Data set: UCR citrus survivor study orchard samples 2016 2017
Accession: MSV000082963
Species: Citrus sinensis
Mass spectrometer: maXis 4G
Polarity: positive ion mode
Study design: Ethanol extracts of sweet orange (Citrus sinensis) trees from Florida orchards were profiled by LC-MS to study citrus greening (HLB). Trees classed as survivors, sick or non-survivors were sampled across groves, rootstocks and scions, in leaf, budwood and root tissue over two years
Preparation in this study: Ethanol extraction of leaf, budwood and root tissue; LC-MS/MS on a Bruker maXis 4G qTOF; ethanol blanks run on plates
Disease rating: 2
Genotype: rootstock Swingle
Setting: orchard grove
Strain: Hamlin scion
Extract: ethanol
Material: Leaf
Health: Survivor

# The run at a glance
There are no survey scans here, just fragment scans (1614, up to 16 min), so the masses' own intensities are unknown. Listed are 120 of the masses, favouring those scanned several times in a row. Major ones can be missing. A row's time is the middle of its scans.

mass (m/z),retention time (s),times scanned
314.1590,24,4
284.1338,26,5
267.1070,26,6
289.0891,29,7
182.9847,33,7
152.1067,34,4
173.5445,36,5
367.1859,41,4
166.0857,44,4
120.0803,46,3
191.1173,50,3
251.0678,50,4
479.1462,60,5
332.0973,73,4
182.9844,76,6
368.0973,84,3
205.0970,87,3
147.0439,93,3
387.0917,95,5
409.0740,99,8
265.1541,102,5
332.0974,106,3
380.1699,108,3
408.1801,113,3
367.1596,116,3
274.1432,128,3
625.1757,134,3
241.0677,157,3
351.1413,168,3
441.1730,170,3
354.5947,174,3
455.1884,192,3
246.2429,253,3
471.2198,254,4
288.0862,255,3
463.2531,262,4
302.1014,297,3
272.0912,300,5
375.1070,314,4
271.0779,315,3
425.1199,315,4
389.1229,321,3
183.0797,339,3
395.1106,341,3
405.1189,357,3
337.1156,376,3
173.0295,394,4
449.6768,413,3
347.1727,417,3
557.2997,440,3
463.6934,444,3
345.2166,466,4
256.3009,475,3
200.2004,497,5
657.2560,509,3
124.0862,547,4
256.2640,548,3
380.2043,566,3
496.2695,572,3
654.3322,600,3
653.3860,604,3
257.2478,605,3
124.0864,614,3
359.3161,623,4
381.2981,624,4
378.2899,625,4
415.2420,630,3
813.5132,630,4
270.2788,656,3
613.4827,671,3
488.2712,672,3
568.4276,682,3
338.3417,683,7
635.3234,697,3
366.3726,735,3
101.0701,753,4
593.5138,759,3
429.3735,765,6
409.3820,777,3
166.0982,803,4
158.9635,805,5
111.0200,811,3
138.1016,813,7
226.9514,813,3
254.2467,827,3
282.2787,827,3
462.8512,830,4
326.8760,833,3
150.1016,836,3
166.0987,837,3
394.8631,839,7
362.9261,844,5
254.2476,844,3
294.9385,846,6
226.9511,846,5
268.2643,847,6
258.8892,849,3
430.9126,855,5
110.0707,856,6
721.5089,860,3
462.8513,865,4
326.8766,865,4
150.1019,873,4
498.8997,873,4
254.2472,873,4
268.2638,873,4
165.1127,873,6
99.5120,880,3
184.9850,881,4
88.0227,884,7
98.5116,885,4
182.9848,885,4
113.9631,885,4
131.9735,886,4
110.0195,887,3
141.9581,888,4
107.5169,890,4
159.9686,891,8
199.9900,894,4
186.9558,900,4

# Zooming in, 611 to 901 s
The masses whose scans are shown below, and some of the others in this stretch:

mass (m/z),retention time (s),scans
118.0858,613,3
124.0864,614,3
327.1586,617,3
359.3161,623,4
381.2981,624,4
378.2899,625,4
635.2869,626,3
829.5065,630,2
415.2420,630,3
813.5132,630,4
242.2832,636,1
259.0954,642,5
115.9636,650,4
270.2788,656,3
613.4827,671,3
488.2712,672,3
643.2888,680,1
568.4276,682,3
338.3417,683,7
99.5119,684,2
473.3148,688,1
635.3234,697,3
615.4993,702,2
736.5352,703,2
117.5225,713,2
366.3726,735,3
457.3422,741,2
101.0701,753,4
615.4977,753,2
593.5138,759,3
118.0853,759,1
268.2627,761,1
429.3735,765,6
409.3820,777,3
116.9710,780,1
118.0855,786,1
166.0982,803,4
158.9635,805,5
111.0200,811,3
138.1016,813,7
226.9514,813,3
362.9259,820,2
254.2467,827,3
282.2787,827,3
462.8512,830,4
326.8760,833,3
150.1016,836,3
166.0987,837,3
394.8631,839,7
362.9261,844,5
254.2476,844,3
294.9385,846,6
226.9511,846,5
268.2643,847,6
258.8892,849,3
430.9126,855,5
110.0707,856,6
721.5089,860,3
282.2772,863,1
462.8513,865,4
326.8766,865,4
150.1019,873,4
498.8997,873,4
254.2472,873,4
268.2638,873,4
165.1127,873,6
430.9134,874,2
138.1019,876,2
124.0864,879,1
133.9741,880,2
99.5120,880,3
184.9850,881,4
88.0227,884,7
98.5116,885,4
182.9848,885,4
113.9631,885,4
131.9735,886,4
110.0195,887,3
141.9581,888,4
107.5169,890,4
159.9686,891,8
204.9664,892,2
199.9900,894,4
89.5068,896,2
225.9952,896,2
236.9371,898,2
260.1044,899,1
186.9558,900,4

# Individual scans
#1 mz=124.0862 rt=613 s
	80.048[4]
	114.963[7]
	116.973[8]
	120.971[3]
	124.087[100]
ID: Ion formula C6H10N3+; adduct and structure open. This scan alone may not settle the call.

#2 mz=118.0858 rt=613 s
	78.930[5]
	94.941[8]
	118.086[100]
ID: Tentative composition C5H12NO2+. This scan alone may not settle the call.

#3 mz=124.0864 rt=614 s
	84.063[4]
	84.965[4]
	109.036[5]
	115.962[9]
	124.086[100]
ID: Tentative composition C6H10N3+. This scan alone may not settle the call.

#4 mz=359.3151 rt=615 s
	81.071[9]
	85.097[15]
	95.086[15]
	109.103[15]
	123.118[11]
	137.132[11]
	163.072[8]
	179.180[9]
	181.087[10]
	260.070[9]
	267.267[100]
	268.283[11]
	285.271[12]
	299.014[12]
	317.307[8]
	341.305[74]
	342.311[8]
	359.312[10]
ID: Ion formula C21H43O4+; adduct and structure open. This scan alone may not settle the call. Confidence 0.96.
Fragment ions:
359.312 C21H43O4+ (precursor)
341.305 C21H41O3+ (loss of H2O)
317.307 C19H41O3+ (loss of C2H2O)
267.267 C18H35O+ (loss of C3H8O3)
179.180 C13H23+
137.132 C10H17+
95.086 C7H11+
81.071 C6H9+

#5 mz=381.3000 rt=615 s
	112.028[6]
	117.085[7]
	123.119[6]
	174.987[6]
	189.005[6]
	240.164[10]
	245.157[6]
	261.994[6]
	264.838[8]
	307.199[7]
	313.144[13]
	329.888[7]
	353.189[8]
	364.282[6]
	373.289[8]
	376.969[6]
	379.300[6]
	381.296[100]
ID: Tentative composition C23H41O4+. This scan alone may not settle the call.

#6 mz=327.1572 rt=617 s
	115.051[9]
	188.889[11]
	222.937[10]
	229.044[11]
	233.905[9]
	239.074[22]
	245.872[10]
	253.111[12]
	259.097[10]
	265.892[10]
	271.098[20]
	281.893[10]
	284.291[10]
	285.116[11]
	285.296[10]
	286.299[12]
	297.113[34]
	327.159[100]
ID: Tentative composition C20H23O4+. This scan alone may not settle the call.

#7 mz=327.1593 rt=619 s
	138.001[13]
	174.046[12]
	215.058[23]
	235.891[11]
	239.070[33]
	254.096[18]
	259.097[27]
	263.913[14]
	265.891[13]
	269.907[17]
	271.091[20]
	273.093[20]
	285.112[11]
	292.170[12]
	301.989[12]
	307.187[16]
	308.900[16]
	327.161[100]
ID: Tentative composition C20H23O4+. Much of the strong signal is not assigned to this ion.

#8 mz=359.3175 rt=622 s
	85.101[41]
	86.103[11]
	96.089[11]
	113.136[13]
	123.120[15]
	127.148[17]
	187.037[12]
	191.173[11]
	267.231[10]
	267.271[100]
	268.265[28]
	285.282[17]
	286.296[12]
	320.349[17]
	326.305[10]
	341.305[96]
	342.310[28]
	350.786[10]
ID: Tentative composition C21H43O4+.

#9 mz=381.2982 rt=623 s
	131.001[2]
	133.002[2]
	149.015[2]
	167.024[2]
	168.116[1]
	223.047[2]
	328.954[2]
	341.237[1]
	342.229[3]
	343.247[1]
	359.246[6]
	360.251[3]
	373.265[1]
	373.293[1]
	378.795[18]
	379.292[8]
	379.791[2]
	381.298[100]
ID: Ion formula C21H42NaO4+; adduct and structure open. This ion alone may not settle the call.

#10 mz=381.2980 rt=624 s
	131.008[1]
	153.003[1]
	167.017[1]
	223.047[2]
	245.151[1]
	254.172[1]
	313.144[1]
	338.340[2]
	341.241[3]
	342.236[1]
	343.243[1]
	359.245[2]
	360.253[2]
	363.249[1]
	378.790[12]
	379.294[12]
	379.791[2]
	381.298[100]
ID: Ion formula C21H42NaO4+; adduct and structure open. This ion alone may not settle the call.

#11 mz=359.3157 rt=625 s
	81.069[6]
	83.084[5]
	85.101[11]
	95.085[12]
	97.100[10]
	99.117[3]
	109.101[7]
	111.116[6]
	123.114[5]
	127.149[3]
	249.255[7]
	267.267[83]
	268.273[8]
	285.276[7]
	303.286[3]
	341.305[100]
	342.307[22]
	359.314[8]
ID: C21H42O4, [M+H]+: MG 18:0 or an isomer (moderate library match).
Fragment ions:
359.314 C21H43O4+ (precursor)
341.305 C21H41O3+ (loss of H2O)
285.276 C18H37O2+ (loss of C3H6O2)
267.267 C18H35O+ (loss of C3H8O3)
111.116 C8H15+
109.101 C8H13+
99.117 C7H15+
97.100 C7H13+
95.085 C7H11+
85.101 C6H13+
81.069 C6H9+

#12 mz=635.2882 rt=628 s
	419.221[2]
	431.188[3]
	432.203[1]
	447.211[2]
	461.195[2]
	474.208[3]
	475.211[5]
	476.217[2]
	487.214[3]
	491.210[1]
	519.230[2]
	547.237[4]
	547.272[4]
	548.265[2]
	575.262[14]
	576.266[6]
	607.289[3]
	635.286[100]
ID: Ion C37H39N4O6+, likely [M+H]+ of C37H38N4O6; structure open. This scan alone may not settle the call. Confidence 0.87.
Fragment ions:
635.286 C37H39N4O6+ (precursor)
607.289 C36H39N4O5+ (loss of CO)
575.262 C35H35N4O4+ (loss of C2H4O2)
547.272 C34H35N4O3+ (loss of C3H4O3)
547.237 C33H31N4O4+ (loss of C4H8O2)
474.208 C32H28NO3+ (loss of C5H11N3O3)
447.211 C35H27+

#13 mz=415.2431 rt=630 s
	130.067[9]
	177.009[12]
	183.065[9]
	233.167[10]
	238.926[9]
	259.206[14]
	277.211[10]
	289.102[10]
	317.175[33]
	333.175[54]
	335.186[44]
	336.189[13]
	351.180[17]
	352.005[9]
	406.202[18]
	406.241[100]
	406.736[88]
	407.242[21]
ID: Not annotated.

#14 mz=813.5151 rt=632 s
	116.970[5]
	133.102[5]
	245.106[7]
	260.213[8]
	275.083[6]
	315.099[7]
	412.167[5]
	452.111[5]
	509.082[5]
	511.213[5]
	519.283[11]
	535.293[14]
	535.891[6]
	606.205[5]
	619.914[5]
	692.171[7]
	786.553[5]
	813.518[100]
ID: Small ions: 133.102 C10H13+.

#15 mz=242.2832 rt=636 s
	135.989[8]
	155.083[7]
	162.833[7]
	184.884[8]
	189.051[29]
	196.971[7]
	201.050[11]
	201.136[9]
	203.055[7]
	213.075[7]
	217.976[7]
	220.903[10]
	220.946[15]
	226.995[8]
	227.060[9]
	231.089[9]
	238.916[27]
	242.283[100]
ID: Tentative composition C16H36N+. This scan alone may not settle the call.

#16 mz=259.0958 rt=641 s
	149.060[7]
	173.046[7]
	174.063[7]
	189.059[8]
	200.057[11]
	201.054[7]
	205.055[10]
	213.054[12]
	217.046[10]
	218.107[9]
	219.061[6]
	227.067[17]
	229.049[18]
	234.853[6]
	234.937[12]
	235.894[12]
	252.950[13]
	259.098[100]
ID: Ion C15H15O4+, likely [M+H]+ of C15H14O4; structure open.

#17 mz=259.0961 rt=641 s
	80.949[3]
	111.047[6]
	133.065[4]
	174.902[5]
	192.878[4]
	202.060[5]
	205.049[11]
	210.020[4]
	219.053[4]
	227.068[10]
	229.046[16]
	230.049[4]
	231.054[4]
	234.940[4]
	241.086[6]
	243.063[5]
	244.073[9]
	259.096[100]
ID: Tentative composition C15H15O4+.

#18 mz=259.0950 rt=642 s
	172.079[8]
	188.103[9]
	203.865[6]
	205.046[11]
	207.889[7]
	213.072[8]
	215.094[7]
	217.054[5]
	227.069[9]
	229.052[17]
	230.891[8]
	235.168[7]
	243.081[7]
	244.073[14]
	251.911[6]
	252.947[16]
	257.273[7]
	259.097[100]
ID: Ion formula C15H15O4+; adduct and structure open. This scan alone may not settle the call.

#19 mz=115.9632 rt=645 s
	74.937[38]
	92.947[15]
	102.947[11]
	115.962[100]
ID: Likely inorganic or metal-containing ion. This scan alone may not settle the call. Confidence 0.77.

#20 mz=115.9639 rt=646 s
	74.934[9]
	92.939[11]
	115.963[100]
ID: Likely inorganic or metal-containing ion. Confidence 0.80.

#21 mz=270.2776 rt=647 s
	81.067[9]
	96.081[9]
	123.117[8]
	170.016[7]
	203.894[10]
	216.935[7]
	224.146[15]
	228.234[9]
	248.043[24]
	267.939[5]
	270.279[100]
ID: Tentative composition C17H36NO+. This scan alone may not settle the call.

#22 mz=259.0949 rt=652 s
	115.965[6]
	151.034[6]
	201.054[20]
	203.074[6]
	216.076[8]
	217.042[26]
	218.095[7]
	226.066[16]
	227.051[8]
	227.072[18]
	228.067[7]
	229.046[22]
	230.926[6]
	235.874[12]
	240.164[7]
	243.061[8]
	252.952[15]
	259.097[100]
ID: Ion formula C15H15O4+; adduct and structure open. This scan alone may not settle the call.

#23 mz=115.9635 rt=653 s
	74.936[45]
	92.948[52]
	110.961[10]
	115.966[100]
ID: Likely inorganic or metal-containing ion. Confidence 0.80.

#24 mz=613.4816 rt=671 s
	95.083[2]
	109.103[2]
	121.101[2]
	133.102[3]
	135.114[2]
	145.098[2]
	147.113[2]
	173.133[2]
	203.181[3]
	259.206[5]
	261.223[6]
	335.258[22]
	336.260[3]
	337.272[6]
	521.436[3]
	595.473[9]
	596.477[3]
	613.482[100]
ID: Ion C39H65O5+, likely [M+H]+ of C39H64O5; structure open. Confidence 0.92.
Fragment ions:
613.482 C39H65O5+ (precursor)
595.473 C39H63O4+ (loss of H2O)
521.436 C36H57O2+ (loss of C3H8O3)
337.272 C21H37O3+
335.258 C21H35O3+
261.223 C18H29O+
259.206 C18H27O+
173.133 C13H17+
133.102 C10H13+
121.101 C9H13+

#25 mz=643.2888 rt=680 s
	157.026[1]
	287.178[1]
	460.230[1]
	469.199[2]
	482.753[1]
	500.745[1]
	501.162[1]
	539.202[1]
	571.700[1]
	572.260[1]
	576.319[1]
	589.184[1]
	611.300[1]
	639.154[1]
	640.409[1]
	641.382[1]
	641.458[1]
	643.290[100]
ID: Tentative composition C37H40N4NaO5+. This ion alone may not settle the call.

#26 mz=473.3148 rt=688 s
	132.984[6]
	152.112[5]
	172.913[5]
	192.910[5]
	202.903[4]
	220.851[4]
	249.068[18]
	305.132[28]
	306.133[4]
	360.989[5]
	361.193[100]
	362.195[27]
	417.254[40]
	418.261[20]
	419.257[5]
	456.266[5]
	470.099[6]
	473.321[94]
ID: Ion C29H46O3P+, likely [M+H]+ of C29H45O3P; structure open. Confidence 0.91.
Ranked candidates for C29H45O3P [M+H]+:
CC(C)(C)c1ccc(OP(C)(=O)Oc2ccc(C(C)(C)C)cc2C(C)(C)C)c(C(C)(C)C)c1, p=0.25
bis(2,4-ditert-butylphenyl) methyl phosphite, COP(Oc1ccc(C(C)(C)C)cc1C(C)(C)C)Oc1ccc(C(C)(C)C)cc1C(C)(C)C, p=0.14
Cc1cc(C(C)(C)C)c(OP(O)Oc2ccc(C(C)(C)C)cc2C(C)(C)C)c(C(C)(C)C)c1, p=0.11
none of these, p=0.50
Fragment ions:
473.321 C29H46O3P+ (precursor)
417.254 C25H38O3P+ (loss of C4H8)
361.193 C21H30O3P+ (loss of C8H16)
305.132 C17H22O3P+ (loss of C12H24)

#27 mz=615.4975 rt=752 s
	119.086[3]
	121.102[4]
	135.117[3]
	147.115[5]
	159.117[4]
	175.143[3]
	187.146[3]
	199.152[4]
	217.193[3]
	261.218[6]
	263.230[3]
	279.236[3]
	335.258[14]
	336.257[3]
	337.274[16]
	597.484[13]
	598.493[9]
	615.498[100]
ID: Tentative composition C39H67O5+.
Fragment ions:
615.498 C39H67O5+ (precursor)
597.484 C39H65O4+ (loss of H2O)
337.274 C21H37O3+
335.258 C21H35O3+
217.193 C16H25+
159.117 C12H15+
135.117 C10H15+
121.102 C9H13+
119.086 C9H11+

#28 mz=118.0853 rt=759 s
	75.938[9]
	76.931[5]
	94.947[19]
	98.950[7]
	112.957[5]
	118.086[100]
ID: Tentative composition C5H12NO2+. This scan alone may not settle the call.

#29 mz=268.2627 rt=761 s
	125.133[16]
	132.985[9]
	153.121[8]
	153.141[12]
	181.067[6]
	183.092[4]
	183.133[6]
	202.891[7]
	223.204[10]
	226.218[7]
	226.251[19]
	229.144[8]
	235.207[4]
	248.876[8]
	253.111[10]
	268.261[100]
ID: Losses from the precursor: C2H2O to 226.251, C2H7N to 223.204. Small ions: 125.133 C9H17+.

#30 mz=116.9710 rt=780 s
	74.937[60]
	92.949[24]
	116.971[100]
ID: Likely inorganic or metal-containing ion. This scan alone may not settle the call. Confidence 0.77.

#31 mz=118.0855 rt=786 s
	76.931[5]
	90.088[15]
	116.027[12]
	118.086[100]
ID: Tentative composition C5H12NO2+. This scan alone may not settle the call.

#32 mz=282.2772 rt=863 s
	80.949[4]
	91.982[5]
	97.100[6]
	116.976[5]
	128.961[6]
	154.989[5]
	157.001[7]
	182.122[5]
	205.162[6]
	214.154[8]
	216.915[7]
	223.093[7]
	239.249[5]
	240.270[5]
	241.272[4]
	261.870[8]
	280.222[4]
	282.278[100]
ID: Tentative composition C18H36NO+. This scan alone may not settle the call.

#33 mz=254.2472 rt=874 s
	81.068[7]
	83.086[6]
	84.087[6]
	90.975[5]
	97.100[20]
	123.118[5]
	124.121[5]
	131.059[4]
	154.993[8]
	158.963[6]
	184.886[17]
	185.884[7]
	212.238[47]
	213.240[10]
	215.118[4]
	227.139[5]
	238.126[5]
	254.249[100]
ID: Ion formula C16H32NO+; adduct and structure open. Confidence 0.94.
Fragment ions:
254.249 C16H32NO+ (precursor)
212.238 C14H30N+ (loss of C2H2O)
123.118 C9H15+ (loss of C7H17NO)
97.100 C7H13+ (loss of C9H19NO)
83.086 C6H11+ (loss of C10H21NO)
81.068 C6H9+ (loss of C10H23NO)

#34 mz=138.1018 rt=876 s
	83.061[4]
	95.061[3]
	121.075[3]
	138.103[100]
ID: Ion C7H12N3+, likely [M+H]+ of C7H11N3; structure open. Confidence 0.95.
Ranked candidates for C7H11N3 [M+H]+:
6-ethanimidoyl-2,3-dihydropyridin-5-amine, CC(=N)C1=NCCC=C1N, p=0.16
1,2,3,4,6,7-hexahydropyrido[3,4-b]pyrazine, C1=C2NCCNC2=CNC1, p=0.06
2,6-dimethyl-1,2-dihydro-1,4-diazepin-7-imine, CC1=CN=CC(C)NC1=N, p=0.05
none of these, p=0.73
Fragment ions:
138.103 C7H12N3+ (precursor)
121.075 C7H9N2+ (loss of NH3)
95.061 C5H7N2+ (loss of C2H5N)
83.061 C4H7N2+ (loss of C3H5N)

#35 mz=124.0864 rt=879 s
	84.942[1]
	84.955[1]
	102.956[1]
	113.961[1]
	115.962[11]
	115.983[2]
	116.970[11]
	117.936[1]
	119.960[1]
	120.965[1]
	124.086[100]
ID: Likely inorganic or metal-containing ion. Confidence 0.80.

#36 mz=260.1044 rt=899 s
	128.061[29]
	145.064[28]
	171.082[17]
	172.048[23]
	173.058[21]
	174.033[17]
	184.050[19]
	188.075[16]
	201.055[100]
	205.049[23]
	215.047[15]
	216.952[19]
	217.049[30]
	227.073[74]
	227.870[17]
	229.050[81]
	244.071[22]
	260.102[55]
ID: Losses from the precursor: C2H7N to 215.047, C5H8O4 to 128.061.

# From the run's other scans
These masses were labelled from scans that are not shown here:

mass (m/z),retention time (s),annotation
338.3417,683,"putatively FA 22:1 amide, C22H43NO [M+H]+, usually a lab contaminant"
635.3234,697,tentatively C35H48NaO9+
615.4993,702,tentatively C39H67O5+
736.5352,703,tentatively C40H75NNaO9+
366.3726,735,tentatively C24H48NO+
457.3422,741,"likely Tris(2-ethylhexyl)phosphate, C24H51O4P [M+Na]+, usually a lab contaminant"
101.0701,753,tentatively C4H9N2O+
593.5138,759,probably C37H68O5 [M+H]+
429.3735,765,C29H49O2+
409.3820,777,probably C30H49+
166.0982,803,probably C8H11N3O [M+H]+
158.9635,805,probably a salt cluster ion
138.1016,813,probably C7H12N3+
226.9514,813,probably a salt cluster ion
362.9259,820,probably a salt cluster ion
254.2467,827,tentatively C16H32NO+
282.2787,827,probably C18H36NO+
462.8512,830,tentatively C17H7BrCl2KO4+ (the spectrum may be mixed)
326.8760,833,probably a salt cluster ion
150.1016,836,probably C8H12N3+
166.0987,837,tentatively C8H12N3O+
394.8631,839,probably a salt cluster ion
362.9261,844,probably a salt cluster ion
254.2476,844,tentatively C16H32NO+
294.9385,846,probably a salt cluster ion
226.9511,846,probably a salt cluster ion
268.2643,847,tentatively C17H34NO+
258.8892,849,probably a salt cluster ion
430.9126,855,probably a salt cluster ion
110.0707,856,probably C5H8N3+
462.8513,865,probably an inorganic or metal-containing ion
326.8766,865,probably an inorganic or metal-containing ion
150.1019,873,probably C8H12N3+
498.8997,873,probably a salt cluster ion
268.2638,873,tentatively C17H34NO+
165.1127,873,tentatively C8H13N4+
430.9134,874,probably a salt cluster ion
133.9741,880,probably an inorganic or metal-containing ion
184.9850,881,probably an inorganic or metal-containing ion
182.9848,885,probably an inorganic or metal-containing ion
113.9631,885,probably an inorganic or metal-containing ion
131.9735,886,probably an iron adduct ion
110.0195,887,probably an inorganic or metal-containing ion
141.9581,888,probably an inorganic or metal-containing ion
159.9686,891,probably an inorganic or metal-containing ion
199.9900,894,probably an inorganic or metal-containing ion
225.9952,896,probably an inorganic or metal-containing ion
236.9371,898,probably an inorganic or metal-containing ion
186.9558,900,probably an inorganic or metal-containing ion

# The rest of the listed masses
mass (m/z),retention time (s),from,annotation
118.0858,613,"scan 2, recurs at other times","tentatively C5H12NO2+ (perhaps background, or a peak's tail)"
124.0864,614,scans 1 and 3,probably C6H10N3+
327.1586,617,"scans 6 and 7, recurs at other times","tentatively C20H23O4+ (perhaps background, or a peak's tail)"
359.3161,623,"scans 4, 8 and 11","tentatively MG 18:0 or an isomer, C21H42O4 [M+H]+"
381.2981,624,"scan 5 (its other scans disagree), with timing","tentatively C23H41O4+, though it may just be [M+Na]+ of the molecule that gives 359.3161 (tentatively MG 18:0 or an isomer)"
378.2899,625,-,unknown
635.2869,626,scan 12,probably C37H38N4O6 [M+H]+
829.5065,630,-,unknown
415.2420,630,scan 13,unknown
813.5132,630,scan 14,unknown
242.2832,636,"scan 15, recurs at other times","tentatively C16H36N+ (perhaps background, or a peak's tail)"
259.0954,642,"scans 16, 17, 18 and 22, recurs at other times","probably C15H14O4 [M+H]+ (perhaps background, or a peak's tail)"
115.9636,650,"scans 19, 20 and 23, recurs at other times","probably an inorganic or metal-containing ion (perhaps background, or a peak's tail)"
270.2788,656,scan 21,tentatively C17H36NO+
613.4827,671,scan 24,probably C39H64O5 [M+H]+
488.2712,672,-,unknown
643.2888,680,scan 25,tentatively C37H40N4NaO5+
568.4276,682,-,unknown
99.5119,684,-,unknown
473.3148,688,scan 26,probably C29H45O3P [M+H]+
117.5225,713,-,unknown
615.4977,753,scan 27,tentatively C39H67O5+
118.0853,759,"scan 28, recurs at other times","tentatively C5H12NO2+ (perhaps background, or a peak's tail)"
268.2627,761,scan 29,unknown
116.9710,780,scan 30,probably an inorganic or metal-containing ion
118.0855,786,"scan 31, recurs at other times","tentatively C5H12NO2+ (perhaps background, or a peak's tail)"
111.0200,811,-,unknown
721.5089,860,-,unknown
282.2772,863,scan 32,tentatively C18H36NO+
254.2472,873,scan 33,C16H32NO+
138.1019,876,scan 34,probably C7H11N3 [M+H]+
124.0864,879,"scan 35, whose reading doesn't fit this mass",unknown
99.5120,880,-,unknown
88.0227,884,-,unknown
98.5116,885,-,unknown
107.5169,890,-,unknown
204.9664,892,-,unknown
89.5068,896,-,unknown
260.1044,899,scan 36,unknown